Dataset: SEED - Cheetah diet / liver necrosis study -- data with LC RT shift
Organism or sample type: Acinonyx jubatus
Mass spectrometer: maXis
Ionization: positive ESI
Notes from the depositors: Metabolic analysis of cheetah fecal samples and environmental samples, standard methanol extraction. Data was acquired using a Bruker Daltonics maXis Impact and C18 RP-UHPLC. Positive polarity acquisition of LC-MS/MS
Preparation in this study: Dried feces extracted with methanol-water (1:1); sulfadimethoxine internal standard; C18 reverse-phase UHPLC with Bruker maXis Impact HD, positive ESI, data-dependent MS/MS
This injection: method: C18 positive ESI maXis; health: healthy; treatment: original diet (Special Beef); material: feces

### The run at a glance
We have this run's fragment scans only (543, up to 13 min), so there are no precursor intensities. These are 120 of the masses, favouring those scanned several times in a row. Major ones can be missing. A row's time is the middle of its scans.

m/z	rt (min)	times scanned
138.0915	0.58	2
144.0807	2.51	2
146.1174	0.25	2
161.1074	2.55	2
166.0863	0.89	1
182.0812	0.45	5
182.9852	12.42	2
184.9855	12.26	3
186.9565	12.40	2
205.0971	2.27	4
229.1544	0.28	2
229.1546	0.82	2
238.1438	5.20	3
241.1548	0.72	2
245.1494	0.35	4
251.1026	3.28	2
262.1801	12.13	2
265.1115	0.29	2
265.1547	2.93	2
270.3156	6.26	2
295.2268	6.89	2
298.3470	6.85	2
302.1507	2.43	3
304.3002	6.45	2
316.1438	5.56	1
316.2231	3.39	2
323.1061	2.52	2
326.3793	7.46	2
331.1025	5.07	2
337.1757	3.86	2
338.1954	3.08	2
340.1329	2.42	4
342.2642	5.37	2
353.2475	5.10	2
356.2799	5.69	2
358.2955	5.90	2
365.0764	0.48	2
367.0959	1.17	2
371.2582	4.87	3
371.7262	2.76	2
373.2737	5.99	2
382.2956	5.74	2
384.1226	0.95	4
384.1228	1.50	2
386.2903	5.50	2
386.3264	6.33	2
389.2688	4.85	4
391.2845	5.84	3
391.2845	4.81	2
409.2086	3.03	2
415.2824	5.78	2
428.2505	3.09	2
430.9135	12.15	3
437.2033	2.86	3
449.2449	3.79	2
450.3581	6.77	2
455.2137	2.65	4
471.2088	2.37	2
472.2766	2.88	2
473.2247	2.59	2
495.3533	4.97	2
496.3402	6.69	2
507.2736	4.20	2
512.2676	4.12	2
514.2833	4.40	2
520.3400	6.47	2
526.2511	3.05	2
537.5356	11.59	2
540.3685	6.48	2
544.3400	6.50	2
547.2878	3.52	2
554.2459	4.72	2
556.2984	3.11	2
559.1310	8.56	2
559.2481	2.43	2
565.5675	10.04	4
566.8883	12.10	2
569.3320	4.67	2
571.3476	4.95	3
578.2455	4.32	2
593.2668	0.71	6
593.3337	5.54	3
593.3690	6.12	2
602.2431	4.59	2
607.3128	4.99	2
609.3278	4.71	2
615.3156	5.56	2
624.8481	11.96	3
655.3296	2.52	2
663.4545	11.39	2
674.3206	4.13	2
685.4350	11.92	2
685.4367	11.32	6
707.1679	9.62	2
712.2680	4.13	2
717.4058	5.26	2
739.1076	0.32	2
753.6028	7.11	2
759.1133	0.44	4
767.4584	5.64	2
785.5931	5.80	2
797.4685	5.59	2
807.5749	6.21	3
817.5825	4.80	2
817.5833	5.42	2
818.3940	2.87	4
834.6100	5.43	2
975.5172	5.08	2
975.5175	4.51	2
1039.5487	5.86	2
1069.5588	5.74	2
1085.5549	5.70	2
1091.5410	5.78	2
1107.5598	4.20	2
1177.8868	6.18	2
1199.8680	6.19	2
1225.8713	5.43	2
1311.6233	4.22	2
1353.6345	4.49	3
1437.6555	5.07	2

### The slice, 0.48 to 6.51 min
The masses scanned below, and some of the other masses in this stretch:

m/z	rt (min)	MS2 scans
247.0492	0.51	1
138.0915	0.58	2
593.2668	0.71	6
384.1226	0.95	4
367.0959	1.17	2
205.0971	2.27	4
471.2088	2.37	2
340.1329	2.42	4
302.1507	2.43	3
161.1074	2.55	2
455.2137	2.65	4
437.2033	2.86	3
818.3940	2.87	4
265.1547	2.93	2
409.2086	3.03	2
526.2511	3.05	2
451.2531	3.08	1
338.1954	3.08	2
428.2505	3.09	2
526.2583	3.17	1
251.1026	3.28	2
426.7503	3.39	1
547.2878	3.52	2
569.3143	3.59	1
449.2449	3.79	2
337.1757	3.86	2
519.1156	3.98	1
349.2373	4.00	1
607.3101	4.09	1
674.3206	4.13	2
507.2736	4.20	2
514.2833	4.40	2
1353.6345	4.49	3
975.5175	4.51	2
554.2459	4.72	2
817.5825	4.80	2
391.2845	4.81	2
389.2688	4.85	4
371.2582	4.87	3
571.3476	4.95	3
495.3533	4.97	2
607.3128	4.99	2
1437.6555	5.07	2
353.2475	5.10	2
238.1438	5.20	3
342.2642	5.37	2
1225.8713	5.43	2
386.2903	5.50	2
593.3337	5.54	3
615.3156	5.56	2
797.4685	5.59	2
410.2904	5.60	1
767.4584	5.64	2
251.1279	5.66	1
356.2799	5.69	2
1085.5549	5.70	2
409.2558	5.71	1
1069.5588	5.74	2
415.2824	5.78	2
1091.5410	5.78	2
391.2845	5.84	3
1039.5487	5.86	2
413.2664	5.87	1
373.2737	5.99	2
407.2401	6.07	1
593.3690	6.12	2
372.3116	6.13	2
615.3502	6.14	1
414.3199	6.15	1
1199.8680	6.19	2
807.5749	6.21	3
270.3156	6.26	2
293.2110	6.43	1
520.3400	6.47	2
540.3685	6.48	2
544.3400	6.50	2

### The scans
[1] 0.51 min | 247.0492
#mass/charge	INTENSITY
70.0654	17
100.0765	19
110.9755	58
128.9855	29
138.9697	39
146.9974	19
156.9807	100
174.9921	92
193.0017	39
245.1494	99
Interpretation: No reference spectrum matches. No formula scored well. Low-mass fragments fit 70.0654 C4H8N+.

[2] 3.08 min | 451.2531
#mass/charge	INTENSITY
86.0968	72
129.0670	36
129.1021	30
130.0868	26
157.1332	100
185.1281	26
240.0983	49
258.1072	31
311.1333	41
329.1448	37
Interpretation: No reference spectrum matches. No formula scored well. Low-mass fragments fit 157.1332 C8H17N2O+, 130.0868 C6H12NO2+, 129.1021 C6H13N2O+, 86.0968 C5H12N+.

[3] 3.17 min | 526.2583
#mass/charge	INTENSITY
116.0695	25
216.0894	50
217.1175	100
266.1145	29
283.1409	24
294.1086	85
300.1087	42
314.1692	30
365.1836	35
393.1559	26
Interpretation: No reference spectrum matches. No formula scored well.

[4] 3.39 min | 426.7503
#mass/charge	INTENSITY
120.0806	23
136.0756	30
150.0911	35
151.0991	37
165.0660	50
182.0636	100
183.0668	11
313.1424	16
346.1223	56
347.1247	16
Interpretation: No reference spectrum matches. No formula scored well. Low-mass fragments fit 150.0911 C9H12NO+, 136.0756 C8H10NO+, 120.0806 C8H10N+.

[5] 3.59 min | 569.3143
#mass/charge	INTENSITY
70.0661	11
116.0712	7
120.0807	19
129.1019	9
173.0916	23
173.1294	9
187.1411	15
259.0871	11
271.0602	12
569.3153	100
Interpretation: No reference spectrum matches. No formula scored well. Low-mass fragments fit 129.1019 C6H13N2O+, 120.0807 C8H10N+, 116.0712 C5H10NO2+.

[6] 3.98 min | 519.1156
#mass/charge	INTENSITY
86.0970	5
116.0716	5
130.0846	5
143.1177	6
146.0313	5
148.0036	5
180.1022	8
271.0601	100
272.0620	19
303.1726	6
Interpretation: Ion formula probably C24H23O13+. A better scan would help confirm this.
Annotated peaks: m/z 271.0601 C15H11O5+

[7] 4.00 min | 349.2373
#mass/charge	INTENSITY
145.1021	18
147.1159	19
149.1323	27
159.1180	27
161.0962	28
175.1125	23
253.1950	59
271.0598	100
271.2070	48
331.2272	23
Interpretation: Ion C21H33O4+, likely [M+H]+ of C21H32O4; structure open.
Possible structures for C21H32O4 [M+H]+ (probability): CC(=O)C1(O)CCC2C3CCC4CC(O)CCC4(C)C3C(=O)CC21C 0.44; Alfadolone, CC12CC(=O)C3C(CCC4CC(O)CCC43C)C1CCC2C(=O)CO 0.30; CC(=O)C1(O)CCC2C3CC(=O)C4CC(O)CCC4(C)C3CCC21C 0.06; something else 0.20
Annotated peaks: m/z 145.1021 C11H13+; m/z 149.1323 C11H17+; m/z 161.0962 C11H13O+; m/z 175.1125 C12H15O+; m/z 253.1950 C19H25+; m/z 331.2272 C21H31O3+ loss of H2O

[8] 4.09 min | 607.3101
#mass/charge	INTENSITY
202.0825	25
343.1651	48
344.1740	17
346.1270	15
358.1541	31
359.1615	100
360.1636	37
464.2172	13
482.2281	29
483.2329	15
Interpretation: Ion C33H43N4O7+, likely [M+H]+ of C33H42N4O7; structure open.
Annotated peaks: m/z 202.0825 C7H12N3O4+; m/z 343.1651 C19H23N2O4+; m/z 344.1740 C19H24N2O4+•; m/z 346.1270 C16H18N4O5+•; m/z 359.1615 C19H23N2O5+; m/z 464.2172 C26H30N3O5+; m/z 482.2281 C26H32N3O6+

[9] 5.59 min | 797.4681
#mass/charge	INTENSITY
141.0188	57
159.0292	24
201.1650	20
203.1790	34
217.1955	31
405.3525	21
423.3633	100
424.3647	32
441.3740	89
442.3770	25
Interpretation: Tentatively Soyasaponin III, CC1(C)CC(O)C2(C)CCC3(C)C(=CCC4C5(C)CCC(OC6OC(C(=O)O)C(O)C(O)C6OC6OC(CO)C(O)C(O)C6O)C(C)(CO)C5CCC43C)C2C1 or a related isomer (C42H68O14, [M+H]+).
Annotated peaks: m/z 141.0188 C6H5O4+; m/z 159.0292 C6H7O5+; m/z 203.1790 C15H23+; m/z 217.1955 C16H25+; m/z 405.3525 C30H45+; m/z 423.3633 C30H47O+; m/z 441.3740 C30H49O2+

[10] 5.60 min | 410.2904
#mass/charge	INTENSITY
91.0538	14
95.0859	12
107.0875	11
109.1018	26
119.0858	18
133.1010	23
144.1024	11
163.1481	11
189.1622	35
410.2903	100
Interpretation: Ion C23H40NO5+, likely [M+H]+ of C23H39NO5; structure open.
Annotated peaks: m/z 91.0538 C7H7+; m/z 95.0859 C7H11+; m/z 109.1018 C8H13+; m/z 119.0858 C9H11+; m/z 133.1010 C10H13+; m/z 144.1024 C7H14NO2+; m/z 163.1481 C12H19+; m/z 410.2903 precursor

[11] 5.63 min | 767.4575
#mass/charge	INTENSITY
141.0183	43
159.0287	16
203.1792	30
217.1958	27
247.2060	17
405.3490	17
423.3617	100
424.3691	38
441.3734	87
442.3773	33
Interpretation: Likely Soyasaponin IV, CC1(C)CC(O)C2(C)CCC3(C)C(=CCC4C5(C)CCC(OC6OC(C(=O)O)C(O)C(O)C6OC6OCC(O)C(O)C6O)C(C)(CO)C5CCC43C)C2C1 or a close isomer (C41H66O13, [M+H]+).
Possible structures for C41H66O13 [M+H]+ (probability): Soyasaponin IV, CC1(C)CC(O)C2(C)CCC3(C)C(=CCC4C5(C)CCC(OC6OC(C(=O)O)C(O)C(O)C6OC6OCC(O)C(O)C6O)C(C)(CO)C5CCC43C)C2C1 0.31; CC1(C)CC(O)C2(C)CCC3(C)C(=CCC4C5(C)CCC(OC6OC(C(=O)O)C(O)C(O)C6OC6OC(CO)C(O)C6O)C(C)(CO)C5CCC43C)C2C1 0.05; something else 0.64
Annotated peaks: m/z 141.0183 C6H5O4+; m/z 159.0287 C6H7O5+; m/z 203.1792 C15H23+; m/z 217.1958 C16H25+; m/z 247.2060 C17H27O+; m/z 423.3617 C30H47O+; m/z 424.3691 C30H48O+•; m/z 441.3734 C30H49O2+

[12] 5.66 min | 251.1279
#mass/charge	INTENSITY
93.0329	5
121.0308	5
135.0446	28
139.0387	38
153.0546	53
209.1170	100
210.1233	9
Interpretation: Ion C14H19O4+, likely [M+H]+ of C14H18O4; structure open.
Annotated peaks: m/z 93.0329 C6H5O+; m/z 135.0446 C8H7O2+; m/z 139.0387 C7H7O3+; m/z 153.0546 C8H9O3+ loss of C6H10O; m/z 209.1170 C12H17O3+ loss of C2H2O

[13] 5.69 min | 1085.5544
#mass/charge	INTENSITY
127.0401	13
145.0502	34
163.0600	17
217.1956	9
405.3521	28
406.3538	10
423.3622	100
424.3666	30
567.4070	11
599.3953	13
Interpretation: Likely CC1=C(O)C(=O)CC(OC2CC(C)(C)CC3C4=CCC5C6(C)CCC(OC7OC(C(=O)O)C(O)C(O)C7OC7OC(CO)C(O)C(O)C7OC7OC(CO)C(O)C(O)C7O)C(C)(CO)C6CCC5(C)C4(C)CCC23C)O1 or a close isomer (C54H84O22, [M+H]+). Likely class: Prenol lipids.
Annotated peaks: m/z 127.0401 C6H7O3+; m/z 145.0502 C6H9O4+; m/z 163.0600 C6H11O5+; m/z 217.1956 C16H25+; m/z 405.3521 C30H45+; m/z 423.3622 C30H47O+; m/z 599.3953 C36H55O7+

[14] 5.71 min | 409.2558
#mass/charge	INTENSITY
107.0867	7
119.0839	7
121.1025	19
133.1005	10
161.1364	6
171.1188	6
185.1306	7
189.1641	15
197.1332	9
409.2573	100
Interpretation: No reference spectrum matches. No formula scored well.

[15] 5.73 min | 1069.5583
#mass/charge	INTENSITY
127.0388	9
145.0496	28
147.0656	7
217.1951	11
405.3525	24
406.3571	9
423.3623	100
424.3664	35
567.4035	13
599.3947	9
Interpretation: Likely Soyasaponin bg, CC1=C(O)C(=O)CC(OC2CC(C)(C)CC3C4=CCC5C6(C)CCC(OC7OC(C(=O)O)C(O)C(O)C7OC7OC(CO)C(O)C(O)C7OC7OC(C)C(O)C(O)C7O)C(C)(CO)C6CCC5(C)C4(C)CCC23C)O1 or a close isomer (C54H84O21, [M+H]+).
Annotated peaks: m/z 127.0388 C6H7O3+; m/z 145.0496 C6H9O4+; m/z 147.0656 C6H11O4+; m/z 217.1951 C16H25+; m/z 405.3525 C30H45+; m/z 423.3623 C30H47O+; m/z 599.3947 C36H55O7+

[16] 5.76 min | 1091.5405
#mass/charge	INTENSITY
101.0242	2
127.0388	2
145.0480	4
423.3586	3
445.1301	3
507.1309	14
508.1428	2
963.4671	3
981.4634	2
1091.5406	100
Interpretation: Appears at about the same time as scan 15, and the two masses fit one molecule, C54H84O21, as [M+H]+ there and [M+Na]+ here. Tentatively Soyasaponin bg, CC1=C(O)C(=O)CC(OC2CC(C)(C)CC3C4=CCC5C6(C)CCC(OC7OC(C(=O)O)C(O)C(O)C7OC7OC(CO)C(O)C(O)C7OC7OC(C)C(O)C(O)C7O)C(C)(CO)C6CCC5(C)C4(C)CCC23C)O1 or a related isomer (C54H84O21, [M+Na]+). Likely class: Prenol lipids.
Annotated peaks: m/z 101.0242 C4H5O3+; m/z 127.0388 C6H7O3+; m/z 145.0480 C4H10NaO4+; m/z 445.1301 C26H21O7+; m/z 507.1309 C18H28NaO15+; m/z 1091.5406 precursor

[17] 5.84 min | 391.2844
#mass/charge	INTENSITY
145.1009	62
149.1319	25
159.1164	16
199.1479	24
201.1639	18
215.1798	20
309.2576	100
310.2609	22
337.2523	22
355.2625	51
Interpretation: Neutral formula C24H38O4 ([M+H]+); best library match 12-Ketolithocholic acid, SMILES CC(CCC(=O)O)C1CCC2C3CCC4CC(O)CCC4(C)C3CC(=O)C12C.
Annotated peaks: m/z 145.1009 C11H13+; m/z 149.1319 C11H17+; m/z 159.1164 C12H15+; m/z 199.1479 C15H19+; m/z 201.1639 C15H21+; m/z 215.1798 C16H23+; m/z 309.2576 C23H33+; m/z 337.2523 C24H33O+ loss of 3 H2O; m/z 355.2625 C24H35O2+ loss of 2 H2O

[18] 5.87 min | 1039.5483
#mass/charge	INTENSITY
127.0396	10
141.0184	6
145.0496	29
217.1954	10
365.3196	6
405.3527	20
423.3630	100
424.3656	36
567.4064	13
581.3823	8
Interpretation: Likely 3-Rha(1-2)Ara(1-2)GluA-22-DDMP Soyasaponenol B (NMR), CC1=C(O)C(=O)CC(OC2CC(C)(C)CC3C4=CCC5C6(C)CCC(OC7OC(C(=O)O)C(O)C(O)C7OC7OCC(O)C(O)C7OC7OC(C)C(O)C(O)C7O)C(C)(CO)C6CCC5(C)C4(C)CCC23C)O1 or a close isomer (C53H82O20, [M+H]+). Likely class: Organooxygen compounds.
Annotated peaks: m/z 127.0396 C6H7O3+; m/z 141.0184 C6H5O4+; m/z 145.0496 C6H9O4+; m/z 217.1954 C16H25+; m/z 365.3196 C27H41+; m/z 405.3527 C30H45+; m/z 423.3630 C30H47O+; m/z 581.3823 C36H53O6+

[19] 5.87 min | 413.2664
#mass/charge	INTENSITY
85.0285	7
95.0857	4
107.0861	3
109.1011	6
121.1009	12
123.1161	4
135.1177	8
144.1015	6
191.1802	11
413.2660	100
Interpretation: Comes out with scan 17, and the two masses fit one molecule, C24H38O4, as [M+H]+ there and [M+Na]+ here. Tentatively 12-Ketolithocholic acid, CC(CCC(=O)O)C1CCC2C3CCC4CC(O)CCC4(C)C3CC(=O)C12C or a related isomer (C24H38O4, [M+Na]+).
Possible structures for C24H38O4 [M+Na]+ (probability): 12-Ketolithocholic acid, CC(CCC(=O)O)C1CCC2C3CCC4CC(O)CCC4(C)C3CC(=O)C12C 0.45; CC(CCC(=O)O)C1CCC2C3CC(=O)C4CC(O)CCC4(C)C3CCC12C 0.06; 3a,7k-chenodeoxy-cholic-acid, CC(CCC(=O)O)C1CCC2C3C(=O)CC4CC(O)CCC4(C)C3CCC12C 0.05; 7beta-Hydroxy-12-oxo-5beta-cholan-24-oic Acid, CC(CCC(=O)O)C1CCC2C3C(O)CC4CCCCC4(C)C3CC(=O)C12C 0.04; 3beta-Hydroxy-11-oxo-5beta-cholan-24-oic Acid, CC(CCC(=O)O)C1CCC2C3CCC4CC(O)CCC4(C)C3C(=O)CC12C 0.04; something else 0.36
Annotated peaks: m/z 85.0285 C4H5O2+; m/z 95.0857 C7H11+; m/z 107.0861 C8H11+; m/z 109.1011 C8H13+; m/z 121.1009 C9H13+; m/z 123.1161 C9H15+; m/z 135.1177 C10H15+; m/z 191.1802 C14H23+; m/z 413.2660 precursor

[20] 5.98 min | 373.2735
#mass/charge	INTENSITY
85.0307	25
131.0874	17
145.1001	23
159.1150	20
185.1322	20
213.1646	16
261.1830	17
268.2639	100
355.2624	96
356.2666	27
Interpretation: Composition C24H37O3+; not identified further.

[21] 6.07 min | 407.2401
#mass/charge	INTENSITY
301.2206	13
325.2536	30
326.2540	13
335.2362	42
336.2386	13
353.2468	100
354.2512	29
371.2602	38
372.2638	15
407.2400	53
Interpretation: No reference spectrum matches. No formula scored well.

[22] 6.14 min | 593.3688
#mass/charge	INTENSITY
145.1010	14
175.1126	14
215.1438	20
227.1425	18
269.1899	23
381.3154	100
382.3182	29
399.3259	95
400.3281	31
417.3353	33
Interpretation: Ion C33H53O9+, likely [M+H]+ of C33H52O9; structure open.
Annotated peaks: m/z 145.1010 C11H13+; m/z 175.1126 C12H15O+; m/z 215.1438 C15H19O+; m/z 227.1425 C16H19O+; m/z 269.1899 C19H25O+; m/z 381.3154 C27H41O+; m/z 399.3259 C27H43O2+; m/z 417.3353 C27H45O3+

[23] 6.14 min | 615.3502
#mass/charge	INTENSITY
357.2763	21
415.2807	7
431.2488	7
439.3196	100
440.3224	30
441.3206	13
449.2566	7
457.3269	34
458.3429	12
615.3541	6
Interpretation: Elutes with scan 22, and the two masses fit one molecule, C33H52O9, as [M+H]+ there and [M+Na]+ here. That would make the ion C33H52NaO9+.
Possible structures for C33H52O9 [M+Na]+ (probability): C=C1CCC(O)CC1=CC=C1CCCC2(C)C1CCC2C(C)CCC(OC1OC(C(=O)O)C(O)C(O)C1O)C(C)(C)O 0.17; something else 0.83
Annotated peaks: m/z 357.2763 C22H38NaO2+; m/z 439.3196 C27H44NaO3+; m/z 441.3206 C25H45O6+; m/z 615.3541 precursor

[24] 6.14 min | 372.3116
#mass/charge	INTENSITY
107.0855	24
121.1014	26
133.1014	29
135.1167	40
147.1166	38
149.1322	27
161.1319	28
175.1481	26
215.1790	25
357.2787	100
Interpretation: Ion formula probably C21H42NO4+. A better scan would help confirm this.
Annotated peaks: m/z 107.0855 C8H11+; m/z 121.1014 C9H13+; m/z 133.1014 C10H13+; m/z 135.1167 C10H15+; m/z 147.1166 C11H15+; m/z 149.1322 C11H17+; m/z 161.1319 C12H17+; m/z 175.1481 C13H19+

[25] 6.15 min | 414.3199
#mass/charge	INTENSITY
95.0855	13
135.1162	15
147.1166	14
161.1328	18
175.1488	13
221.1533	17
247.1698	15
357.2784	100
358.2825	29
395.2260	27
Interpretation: Ion formula probably C23H44NO5+. A better scan would help confirm this.

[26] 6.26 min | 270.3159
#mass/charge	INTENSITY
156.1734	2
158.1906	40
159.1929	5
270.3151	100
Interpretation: [M]+ of C18H40N, probably Dimethyldioctylammonium, CCCCCCCC[N+](C)(C)CCCCCCCC.
Possible structures for C18H40N [M]+ (probability): Dimethyldioctylammonium, CCCCCCCC[N+](C)(C)CCCCCCCC 0.83; something else 0.17
Annotated peaks: m/z 158.1906 C10H24N+; m/z 270.3151 precursor

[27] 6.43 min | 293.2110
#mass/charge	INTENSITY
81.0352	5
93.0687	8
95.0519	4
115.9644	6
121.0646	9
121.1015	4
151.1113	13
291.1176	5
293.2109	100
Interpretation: Ion formula probably C18H29O3+.

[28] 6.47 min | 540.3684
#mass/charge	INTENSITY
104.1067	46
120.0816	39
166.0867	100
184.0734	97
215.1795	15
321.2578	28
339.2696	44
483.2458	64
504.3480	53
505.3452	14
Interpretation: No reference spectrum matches. No formula scored well. Mass differences fit 2 H2O to 504.3480. Low-mass fragments fit 166.0867 C9H12NO2+, 104.1067 C5H14NO+.

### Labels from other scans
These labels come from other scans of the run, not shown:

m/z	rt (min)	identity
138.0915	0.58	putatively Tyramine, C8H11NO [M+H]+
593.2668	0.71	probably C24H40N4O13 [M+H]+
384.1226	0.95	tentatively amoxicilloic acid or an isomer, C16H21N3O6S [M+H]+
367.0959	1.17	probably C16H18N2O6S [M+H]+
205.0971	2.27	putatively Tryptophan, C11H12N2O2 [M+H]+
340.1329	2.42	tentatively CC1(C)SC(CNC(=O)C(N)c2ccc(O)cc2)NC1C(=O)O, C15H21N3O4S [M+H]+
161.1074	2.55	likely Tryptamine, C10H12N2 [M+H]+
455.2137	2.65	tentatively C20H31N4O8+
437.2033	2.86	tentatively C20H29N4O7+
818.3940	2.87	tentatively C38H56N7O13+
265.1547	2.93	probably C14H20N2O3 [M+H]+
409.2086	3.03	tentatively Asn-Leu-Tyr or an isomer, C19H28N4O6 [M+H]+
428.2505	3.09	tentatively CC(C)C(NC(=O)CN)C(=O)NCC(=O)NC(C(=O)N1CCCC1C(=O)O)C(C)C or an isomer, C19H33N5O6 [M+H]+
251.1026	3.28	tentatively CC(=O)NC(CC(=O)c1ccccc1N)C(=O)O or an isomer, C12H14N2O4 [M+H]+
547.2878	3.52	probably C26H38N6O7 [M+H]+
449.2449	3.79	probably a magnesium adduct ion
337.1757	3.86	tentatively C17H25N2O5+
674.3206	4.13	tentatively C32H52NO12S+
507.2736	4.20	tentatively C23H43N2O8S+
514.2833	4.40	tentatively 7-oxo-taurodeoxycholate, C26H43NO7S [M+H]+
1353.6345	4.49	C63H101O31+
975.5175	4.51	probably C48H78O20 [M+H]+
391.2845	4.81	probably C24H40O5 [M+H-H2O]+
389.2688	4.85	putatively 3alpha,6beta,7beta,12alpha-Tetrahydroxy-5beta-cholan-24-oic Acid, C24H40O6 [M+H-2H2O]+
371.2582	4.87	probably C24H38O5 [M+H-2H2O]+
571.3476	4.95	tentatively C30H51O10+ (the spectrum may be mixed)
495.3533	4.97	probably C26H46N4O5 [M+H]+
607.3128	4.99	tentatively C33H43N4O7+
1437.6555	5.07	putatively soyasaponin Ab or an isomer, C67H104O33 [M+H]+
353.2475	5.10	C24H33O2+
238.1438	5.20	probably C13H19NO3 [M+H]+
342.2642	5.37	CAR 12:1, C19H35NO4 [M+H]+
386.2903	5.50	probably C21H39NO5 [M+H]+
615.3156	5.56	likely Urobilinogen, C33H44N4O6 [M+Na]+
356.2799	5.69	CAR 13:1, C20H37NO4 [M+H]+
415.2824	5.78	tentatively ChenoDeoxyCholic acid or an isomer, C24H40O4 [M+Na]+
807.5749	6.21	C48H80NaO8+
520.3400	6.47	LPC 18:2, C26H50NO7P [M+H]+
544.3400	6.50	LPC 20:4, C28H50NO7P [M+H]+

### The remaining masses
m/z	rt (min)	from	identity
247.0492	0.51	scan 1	unlabelled
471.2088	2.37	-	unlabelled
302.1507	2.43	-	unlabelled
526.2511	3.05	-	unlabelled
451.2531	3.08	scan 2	unlabelled
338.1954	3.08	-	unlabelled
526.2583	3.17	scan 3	unlabelled
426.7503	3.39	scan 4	unlabelled
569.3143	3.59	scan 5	unlabelled
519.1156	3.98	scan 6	tentatively C24H23O13+
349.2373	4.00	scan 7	probably C21H32O4 [M+H]+
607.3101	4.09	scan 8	probably C33H42N4O7 [M+H]+
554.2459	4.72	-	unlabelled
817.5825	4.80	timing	probably [2M+H]+ of the molecule that gives 391.2845 (C24H40O5)
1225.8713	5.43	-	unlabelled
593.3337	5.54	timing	probably [M+H]+ of the molecule that gives 615.3156 (likely Urobilinogen)
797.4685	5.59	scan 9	tentatively Soyasaponin III or an isomer, C42H68O14 [M+H]+
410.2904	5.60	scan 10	probably C23H39NO5 [M+H]+
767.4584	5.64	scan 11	likely Soyasaponin IV or an isomer, C41H66O13 [M+H]+
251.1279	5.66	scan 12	probably C14H18O4 [M+H]+
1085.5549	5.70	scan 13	likely CC1=C(O)C(=O)CC(OC2CC(C)(C)CC3C4=CCC5C6(C)CCC(OC7OC(C(=O)O)C(O)C(O)C7OC7OC(CO)C(O)C(O)C7OC7OC(CO)C(O)C(O)C7O)C(C)(CO)C6CCC5(C)C4(C)CCC23C)O1 or an isomer, C54H84O22 [M+H]+
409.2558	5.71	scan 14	unlabelled
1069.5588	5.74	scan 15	likely Soyasaponin bg or an isomer, C54H84O21 [M+H]+
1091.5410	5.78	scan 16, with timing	probably [M+Na]+ of the molecule that gives 1069.5588 (likely Soyasaponin bg or an isomer)
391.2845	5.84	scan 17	putatively 12-Ketolithocholic acid, C24H38O4 [M+H]+
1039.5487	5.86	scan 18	likely 3-Rha(1-2)Ara(1-2)GluA-22-DDMP Soyasaponenol B (NMR) or an isomer, C53H82O20 [M+H]+
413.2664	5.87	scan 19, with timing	probably [M+Na]+ of the molecule that gives 391.2845 (putatively 12-Ketolithocholic acid)
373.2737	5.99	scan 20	probably C24H37O3+
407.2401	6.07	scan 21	unlabelled
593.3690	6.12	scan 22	probably C33H52O9 [M+H]+
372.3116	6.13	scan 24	tentatively C21H42NO4+
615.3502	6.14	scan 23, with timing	probably [M+Na]+ of the molecule that gives 593.3690 (C33H52O9)
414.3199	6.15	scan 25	tentatively C23H44NO5+
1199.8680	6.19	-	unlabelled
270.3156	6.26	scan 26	likely Dimethyldioctylammonium, C18H40N [M]+, usually a lab contaminant
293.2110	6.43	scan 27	tentatively C18H29O3+
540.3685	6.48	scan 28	unlabelled

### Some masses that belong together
- At 4.81 min, 2 masses probably come from one molecule, C24H40O5: 391.2845 [M+H-H2O]+ and 817.5825 [2M+H]+.
- At 5.56 min, 2 masses probably come from one molecule, likely Urobilinogen (C33H44N4O6): 615.3156 [M+Na]+ and 593.3337 [M+H]+.
- At 5.74 min, 2 masses probably come from one molecule, likely Soyasaponin bg or an isomer (C54H84O21): 1069.5588 [M+H]+ and 1091.5410 [M+Na]+.
- At 5.84 min, 2 masses probably come from one molecule, putatively 12-Ketolithocholic acid (C24H38O4): 391.2845 [M+H]+ and 413.2664 [M+Na]+.
- At 6.12 min, 2 masses probably come from one molecule, C33H52O9: 593.3690 [M+H]+ and 615.3502 [M+Na]+.